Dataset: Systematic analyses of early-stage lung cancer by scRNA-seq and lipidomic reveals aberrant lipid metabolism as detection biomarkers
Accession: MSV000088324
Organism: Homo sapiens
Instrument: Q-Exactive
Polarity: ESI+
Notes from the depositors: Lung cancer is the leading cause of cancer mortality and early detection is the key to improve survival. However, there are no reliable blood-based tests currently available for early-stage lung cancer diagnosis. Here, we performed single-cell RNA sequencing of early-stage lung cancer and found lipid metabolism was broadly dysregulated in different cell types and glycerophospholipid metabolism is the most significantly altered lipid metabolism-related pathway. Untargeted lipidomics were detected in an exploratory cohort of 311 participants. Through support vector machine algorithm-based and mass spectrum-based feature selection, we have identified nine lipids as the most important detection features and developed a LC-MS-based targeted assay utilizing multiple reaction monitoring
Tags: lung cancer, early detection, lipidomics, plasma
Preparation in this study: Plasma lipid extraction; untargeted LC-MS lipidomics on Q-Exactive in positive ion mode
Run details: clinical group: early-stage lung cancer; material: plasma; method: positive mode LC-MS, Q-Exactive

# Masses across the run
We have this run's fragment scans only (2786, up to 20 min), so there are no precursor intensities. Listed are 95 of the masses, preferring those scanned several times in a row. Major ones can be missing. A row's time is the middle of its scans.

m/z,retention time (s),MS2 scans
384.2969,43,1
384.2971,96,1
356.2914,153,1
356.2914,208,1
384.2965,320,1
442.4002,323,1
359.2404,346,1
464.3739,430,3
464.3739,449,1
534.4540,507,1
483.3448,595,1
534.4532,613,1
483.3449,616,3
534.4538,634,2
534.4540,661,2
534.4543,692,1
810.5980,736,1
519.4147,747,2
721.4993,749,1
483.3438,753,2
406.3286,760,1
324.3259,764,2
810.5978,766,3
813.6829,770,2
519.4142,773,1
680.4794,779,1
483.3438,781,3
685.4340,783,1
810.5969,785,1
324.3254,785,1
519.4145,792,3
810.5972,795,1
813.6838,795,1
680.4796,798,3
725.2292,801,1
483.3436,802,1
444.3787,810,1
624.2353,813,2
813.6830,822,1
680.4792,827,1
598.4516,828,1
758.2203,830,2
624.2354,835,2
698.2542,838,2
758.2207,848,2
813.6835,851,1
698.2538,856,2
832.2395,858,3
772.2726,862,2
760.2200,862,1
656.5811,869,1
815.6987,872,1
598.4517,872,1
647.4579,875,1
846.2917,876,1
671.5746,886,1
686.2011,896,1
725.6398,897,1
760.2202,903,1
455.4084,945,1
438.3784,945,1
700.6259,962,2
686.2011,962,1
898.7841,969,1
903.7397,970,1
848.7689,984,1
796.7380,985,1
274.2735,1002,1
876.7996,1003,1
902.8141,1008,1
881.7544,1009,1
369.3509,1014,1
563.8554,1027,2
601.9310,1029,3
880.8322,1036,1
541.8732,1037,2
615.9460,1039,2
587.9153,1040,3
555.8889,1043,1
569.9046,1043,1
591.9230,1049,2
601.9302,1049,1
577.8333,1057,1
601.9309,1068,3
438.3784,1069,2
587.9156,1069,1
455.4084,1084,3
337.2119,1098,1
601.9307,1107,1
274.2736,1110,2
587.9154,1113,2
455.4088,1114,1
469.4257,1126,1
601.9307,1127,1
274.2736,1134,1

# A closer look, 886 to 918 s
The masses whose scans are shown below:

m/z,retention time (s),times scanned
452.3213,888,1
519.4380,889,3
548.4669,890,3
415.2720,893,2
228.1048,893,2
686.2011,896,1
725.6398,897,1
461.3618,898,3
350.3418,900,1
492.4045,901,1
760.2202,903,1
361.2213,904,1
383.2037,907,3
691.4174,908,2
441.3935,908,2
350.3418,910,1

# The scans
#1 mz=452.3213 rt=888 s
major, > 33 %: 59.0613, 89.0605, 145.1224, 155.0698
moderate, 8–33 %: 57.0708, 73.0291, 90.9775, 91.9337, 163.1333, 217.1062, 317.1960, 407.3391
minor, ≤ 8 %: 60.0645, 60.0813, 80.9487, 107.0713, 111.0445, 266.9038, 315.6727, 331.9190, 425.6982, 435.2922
Ion formula C22H46NO8+; adduct and structure open.
Peak assignments: 57.0708 C4H9+; 73.0291 C3H5O2+; 89.0605 C4H9O2+; 107.0713 C4H11O3+; 111.0445 C6H7O2+; 145.1224 C8H17O2+; 155.0698 C8H11O3+; 163.1333 C8H19O3+; 217.1062 C10H17O5+; 435.2922 C22H43O8+ loss of NH3

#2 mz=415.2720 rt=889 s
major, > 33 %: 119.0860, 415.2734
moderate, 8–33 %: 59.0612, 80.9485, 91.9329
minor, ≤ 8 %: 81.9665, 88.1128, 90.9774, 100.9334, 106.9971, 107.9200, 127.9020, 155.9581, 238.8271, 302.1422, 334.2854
Fragments with one fitting formula: 119.0860 C9H11+, 88.1128 C5H14N+, 59.0612 C2H7N2+. Candidate ion formulas, none certain: C28H35N2O+, score 0.13.

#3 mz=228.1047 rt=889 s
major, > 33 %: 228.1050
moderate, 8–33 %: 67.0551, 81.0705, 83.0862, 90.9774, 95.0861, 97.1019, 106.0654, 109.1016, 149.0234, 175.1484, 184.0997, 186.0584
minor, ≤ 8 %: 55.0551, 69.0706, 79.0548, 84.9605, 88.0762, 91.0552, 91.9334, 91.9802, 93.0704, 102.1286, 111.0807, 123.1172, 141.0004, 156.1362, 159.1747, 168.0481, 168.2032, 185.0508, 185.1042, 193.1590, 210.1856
Precursor loses C3H6 to 186.0584. Fragments with one fitting formula: 123.1172 C9H15+, 109.1016 C8H13+, 106.0654 C7H8N+, 102.1286 C6H16N+, 97.1019 C7H13+, 95.0861 C7H11+, 93.0704 C7H9+, 88.0762 C4H10NO+, 83.0862 C6H11+, 81.0705 C6H9+, 69.0706 C5H9+, 67.0551 C5H7+, 55.0551 C4H7+.

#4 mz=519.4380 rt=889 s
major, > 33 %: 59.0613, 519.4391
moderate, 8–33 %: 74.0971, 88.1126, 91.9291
Ion formula C31H60NaO4+; adduct and structure open. This ion alone may not settle the call. Some main peaks are unassigned, so the spectrum may be mixed.

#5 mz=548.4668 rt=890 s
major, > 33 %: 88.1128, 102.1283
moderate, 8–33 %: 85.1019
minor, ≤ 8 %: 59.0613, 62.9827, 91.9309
Candidate ion formulas, none certain: C34H62NO4+, score 0.60. Assuming C34H62NO4+: assigned product ions: 102.1283 C6H16N+, 88.1128 C5H14N+, 85.1019 C6H13+.

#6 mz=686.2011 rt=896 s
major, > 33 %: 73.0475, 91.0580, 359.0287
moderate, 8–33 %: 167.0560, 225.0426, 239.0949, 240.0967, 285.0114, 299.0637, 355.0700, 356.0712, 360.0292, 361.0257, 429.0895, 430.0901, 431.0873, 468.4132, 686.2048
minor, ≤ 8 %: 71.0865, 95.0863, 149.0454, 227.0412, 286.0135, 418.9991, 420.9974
Likely siloxane background ion.

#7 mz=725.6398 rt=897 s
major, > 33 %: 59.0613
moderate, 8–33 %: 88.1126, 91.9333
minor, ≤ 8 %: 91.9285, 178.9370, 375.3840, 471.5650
Fragments with one fitting formula: 88.1126 C5H14N+, 59.0613 C2H7N2+.

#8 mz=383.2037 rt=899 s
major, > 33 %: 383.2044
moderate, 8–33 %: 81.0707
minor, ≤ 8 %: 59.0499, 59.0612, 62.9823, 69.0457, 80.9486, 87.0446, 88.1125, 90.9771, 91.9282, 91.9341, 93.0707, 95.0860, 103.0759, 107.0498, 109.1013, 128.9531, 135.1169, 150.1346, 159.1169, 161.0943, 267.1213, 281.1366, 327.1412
Likely Tributyl citrate, CCCCOC(=O)CC(O)(CC(=O)OCCCC)C(=O)OCCCC (C18H32O7, [M+Na]+). This scan alone may not settle the call.
Candidates for C18H32O7 [M+Na]+, with the chance of each: Tributyl citrate, CCCCOC(=O)CC(O)(CC(=O)OCCCC)C(=O)OCCCC: 0.73; other: 0.27
Peak assignments: 59.0499 C3H7O+; 81.0707 C6H9+; 87.0446 C4H7O2+; 93.0707 C7H9+; 95.0860 C7H11+; 103.0759 C5H11O2+ (*C(=O)OCCCC); 107.0498 C7H7O+; 109.1013 C8H13+; 135.1169 C10H15+; 159.1169 C12H15+; 161.0943 C9H14NaO+; 267.1213 C12H20NaO5+; 327.1412 C14H24NaO7+ loss of C4H8; 383.2044 C18H32NaO7+ precursor

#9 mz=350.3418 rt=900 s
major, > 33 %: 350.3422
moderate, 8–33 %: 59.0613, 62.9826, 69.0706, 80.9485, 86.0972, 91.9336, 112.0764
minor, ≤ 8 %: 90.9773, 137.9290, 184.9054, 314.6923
Ion C23H44NO+, likely [M+H]+ of C23H43NO; structure open.

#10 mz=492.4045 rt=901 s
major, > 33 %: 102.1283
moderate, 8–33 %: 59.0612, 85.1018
Tentative composition C30H54NO4+.
Peak assignments: 85.1018 C6H13+

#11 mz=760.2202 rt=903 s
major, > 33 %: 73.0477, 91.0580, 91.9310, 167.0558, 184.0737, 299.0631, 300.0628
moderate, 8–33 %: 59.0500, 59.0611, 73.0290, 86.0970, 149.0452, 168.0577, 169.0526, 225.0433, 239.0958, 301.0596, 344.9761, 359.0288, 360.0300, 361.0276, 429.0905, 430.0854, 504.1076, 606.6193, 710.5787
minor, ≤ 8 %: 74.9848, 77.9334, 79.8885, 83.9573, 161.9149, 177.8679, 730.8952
Fragments with one fitting formula: 86.0970 C5H12N+, 73.0290 C3H5O2+, 59.0611 C2H7N2+, 59.0500 C3H7O+.

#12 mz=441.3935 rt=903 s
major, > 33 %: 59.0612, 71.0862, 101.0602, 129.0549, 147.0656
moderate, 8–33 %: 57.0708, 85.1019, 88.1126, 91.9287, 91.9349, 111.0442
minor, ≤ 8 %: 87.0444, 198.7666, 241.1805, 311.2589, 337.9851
Ion C27H53O4+, likely [M+H]+ of C27H52O4; structure open.
Candidates for C27H52O4 [M+H]+, with the chance of each: CCCCCCCCCCCCCOC(=O)CCCCC(=O)OCCCCCCCC (in silico): 0.14; other: 0.86
Peak assignments: 57.0708 C4H9+; 71.0862 C5H11+; 85.1019 C6H13+; 87.0444 C4H7O2+; 101.0602 C5H9O2+; 111.0442 C6H7O2+; 129.0549 C6H9O3+; 147.0656 C6H11O4+; 241.1805 C14H25O3+; 311.2589 C19H35O3+

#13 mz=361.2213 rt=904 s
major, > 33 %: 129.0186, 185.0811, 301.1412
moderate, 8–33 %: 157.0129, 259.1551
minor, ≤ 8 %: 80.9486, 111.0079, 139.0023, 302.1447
Likely Tributyl citrate, CCCCOC(=O)CC(O)(CC(=O)OCCCC)C(=O)OCCCC (C18H32O7, [M+H]+). Class: Carboxylic acids and derivatives.
Candidates for C18H32O7 [M+H]+, with the chance of each: Tributyl citrate, CCCCOC(=O)CC(O)(CC(=O)OCCCC)C(=O)OCCCC: 0.86; tris(2-methylpropyl) 2-hydroxypropane-1,2,3-tricarboxylate, CC(C)COC(=O)CC(O)(CC(=O)OCC(C)C)C(=O)OCC(C)C: 0.04; other: 0.10
Peak assignments: 111.0079 C5H3O3+; 129.0186 C5H5O4+; 157.0129 C6H5O5+; 185.0811 C9H13O4+; 259.1551 C13H23O5+

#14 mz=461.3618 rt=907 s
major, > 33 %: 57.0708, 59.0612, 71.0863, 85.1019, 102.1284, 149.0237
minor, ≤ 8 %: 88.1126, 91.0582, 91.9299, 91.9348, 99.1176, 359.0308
Ion C29H49O4+, likely [M+H]+ of C29H48O4; structure open. Class: Benzene and substituted derivatives.
Candidates for C29H48O4 [M+H]+, with the chance of each: CC(C)CCCCCCCCOC(=O)c1ccccc1C(=O)OCCCCCCCC(C)C: 0.10; 1-O-decyl 2-O-undecyl benzene-1,2-dicarboxylate, CCCCCCCCCCCOC(=O)c1ccccc1C(=O)OCCCCCCCCCC: 0.08; CC(C)CCCCCCCCCCOC(=O)c1ccccc1C(=O)OCCCCCC(C)C: 0.05; 1-O-decyl 2-O-(9-methyldecyl) benzene-1,2-dicarboxylate, CCCCCCCCCCOC(=O)c1ccccc1C(=O)OCCCCCCCCC(C)C: 0.04; 2-O-(8-methylnonyl) 1-O-undecyl benzene-1,2-dicarboxylate, CCCCCCCCCCCOC(=O)c1ccccc1C(=O)OCCCCCCCC(C)C: 0.03; other: 0.70
Peak assignments: 57.0708 C4H9+; 71.0863 C5H11+; 85.1019 C6H13+; 99.1176 C7H15+; 149.0237 C8H5O3+

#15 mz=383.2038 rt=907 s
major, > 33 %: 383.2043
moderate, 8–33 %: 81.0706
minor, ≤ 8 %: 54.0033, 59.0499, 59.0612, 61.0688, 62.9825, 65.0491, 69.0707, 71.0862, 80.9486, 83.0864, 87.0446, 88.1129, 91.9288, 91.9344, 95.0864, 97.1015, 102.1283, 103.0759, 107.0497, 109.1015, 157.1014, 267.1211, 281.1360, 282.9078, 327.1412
Likely Tributyl citrate, CCCCOC(=O)CC(O)(CC(=O)OCCCC)C(=O)OCCCC (C18H32O7, [M+Na]+). This scan alone may not settle the call.
Candidates for C18H32O7 [M+Na]+, with the chance of each: Tributyl citrate, CCCCOC(=O)CC(O)(CC(=O)OCCCC)C(=O)OCCCC: 0.72; other: 0.28
Peak assignments: 59.0499 C3H7O+; 69.0707 C5H9+; 71.0862 C5H11+; 81.0706 C6H9+; 83.0864 C6H11+; 87.0446 C4H7O2+; 95.0864 C7H11+; 97.1015 C7H13+; 103.0759 C5H11O2+ (*C(=O)OCCCC); 107.0497 C7H7O+; 109.1015 C8H13+; 157.1014 C12H13+; 267.1211 C12H20NaO5+; 327.1412 C14H24NaO7+ loss of C4H8; 383.2043 C18H32NaO7+ precursor

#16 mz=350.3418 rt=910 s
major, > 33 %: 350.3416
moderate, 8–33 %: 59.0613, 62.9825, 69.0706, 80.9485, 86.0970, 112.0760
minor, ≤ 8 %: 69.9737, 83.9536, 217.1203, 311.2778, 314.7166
Ion C23H44NO+, likely [M+H]+ of C23H43NO; structure open. Class: Piperidines.
Peak assignments: 69.0706 C5H9+; 86.0970 C5H12N+; 112.0760 C6H10NO+; 350.3416 C23H44NO+ precursor

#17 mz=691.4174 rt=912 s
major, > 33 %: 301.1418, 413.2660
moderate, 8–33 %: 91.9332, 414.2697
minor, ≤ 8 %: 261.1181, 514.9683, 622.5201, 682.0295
Ion C40H60NaO8+, likely [M+Na]+ of C40H60O8; structure open. This scan alone may not settle the call.
Candidates for C40H60O8 [M+Na]+, with the chance of each: CCC(C)C(=O)c1c(O)c(CC=C(C)C)c(O)c(C(CCCCC(C)C)c2c(O)c(CC=C(C)C)c(O)c(C(O)C(C)CC)c2O)c1O (in silico): 0.12; other: 0.88

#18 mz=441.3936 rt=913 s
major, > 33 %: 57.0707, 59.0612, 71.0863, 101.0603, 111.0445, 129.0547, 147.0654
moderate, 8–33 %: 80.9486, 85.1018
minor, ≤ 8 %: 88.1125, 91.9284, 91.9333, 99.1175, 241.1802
Ion C27H53O4+, likely [M+H]+ of C27H52O4; structure open.
Candidates for C27H52O4 [M+H]+, with the chance of each: CCCCCCCCCCCCCOC(=O)CCCCC(=O)OCCCCCCCC (in silico): 0.14; other: 0.86
Peak assignments: 57.0707 C4H9+; 71.0863 C5H11+; 85.1018 C6H13+; 99.1175 C7H15+; 101.0603 C5H9O2+; 111.0445 C6H7O2+; 129.0547 C6H9O3+; 147.0654 C6H11O4+; 241.1802 C14H25O3+

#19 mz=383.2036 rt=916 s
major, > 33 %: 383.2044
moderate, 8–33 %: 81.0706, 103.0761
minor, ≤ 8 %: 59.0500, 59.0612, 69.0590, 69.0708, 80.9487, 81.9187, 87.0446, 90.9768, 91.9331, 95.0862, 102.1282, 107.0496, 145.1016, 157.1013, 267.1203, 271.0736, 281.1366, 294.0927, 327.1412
Likely Tributyl citrate, CCCCOC(=O)CC(O)(CC(=O)OCCCC)C(=O)OCCCC (C18H32O7, [M+Na]+). This scan alone may not settle the call.
Candidates for C18H32O7 [M+Na]+, with the chance of each: Tributyl citrate, CCCCOC(=O)CC(O)(CC(=O)OCCCC)C(=O)OCCCC: 0.73; other: 0.27
Peak assignments: 59.0500 C3H7O+; 69.0708 C5H9+; 81.0706 C6H9+; 87.0446 C4H7O2+; 95.0862 C7H11+; 103.0761 C5H11O2+ (*C(=O)OCCCC); 107.0496 C7H7O+; 145.1016 C11H13+; 157.1013 C12H13+; 267.1203 C12H20NaO5+; 327.1412 C14H24NaO7+ loss of C4H8; 383.2044 C18H32NaO7+ precursor

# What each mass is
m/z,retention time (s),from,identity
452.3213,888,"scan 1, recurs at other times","C22H46NO8+ (perhaps background, or a peak's tail)"
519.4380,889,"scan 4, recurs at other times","probably C31H60NaO4+ (the spectrum may be mixed) (perhaps background, or a peak's tail)"
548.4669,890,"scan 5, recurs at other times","unlabelled (perhaps background, or a peak's tail)"
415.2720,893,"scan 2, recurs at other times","unlabelled (perhaps background, or a peak's tail)"
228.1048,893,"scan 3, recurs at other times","unlabelled (perhaps background, or a peak's tail)"
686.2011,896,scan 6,probably a siloxane background ion
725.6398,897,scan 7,unlabelled
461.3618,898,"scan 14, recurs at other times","probably C29H48O4 [M+H]+ (perhaps background, or a peak's tail)"
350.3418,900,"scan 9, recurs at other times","probably C23H43NO [M+H]+ (perhaps background, or a peak's tail)"
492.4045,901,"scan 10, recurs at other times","tentatively C30H54NO4+ (perhaps background, or a peak's tail)"
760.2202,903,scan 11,unlabelled
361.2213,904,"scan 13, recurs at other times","likely Tributyl citrate, C18H32O7 [M+H]+, usually a lab contaminant (perhaps background, or a peak's tail)"
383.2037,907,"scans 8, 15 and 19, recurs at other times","likely Tributyl citrate, C18H32O7 [M+Na]+, usually a lab contaminant (perhaps background, or a peak's tail)"
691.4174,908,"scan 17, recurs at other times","probably C40H60O8 [M+Na]+ (perhaps background, or a peak's tail)"
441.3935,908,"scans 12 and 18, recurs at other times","probably C27H52O4 [M+H]+ (perhaps background, or a peak's tail)"
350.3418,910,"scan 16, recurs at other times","probably C23H43NO [M+H]+ (perhaps background, or a peak's tail)"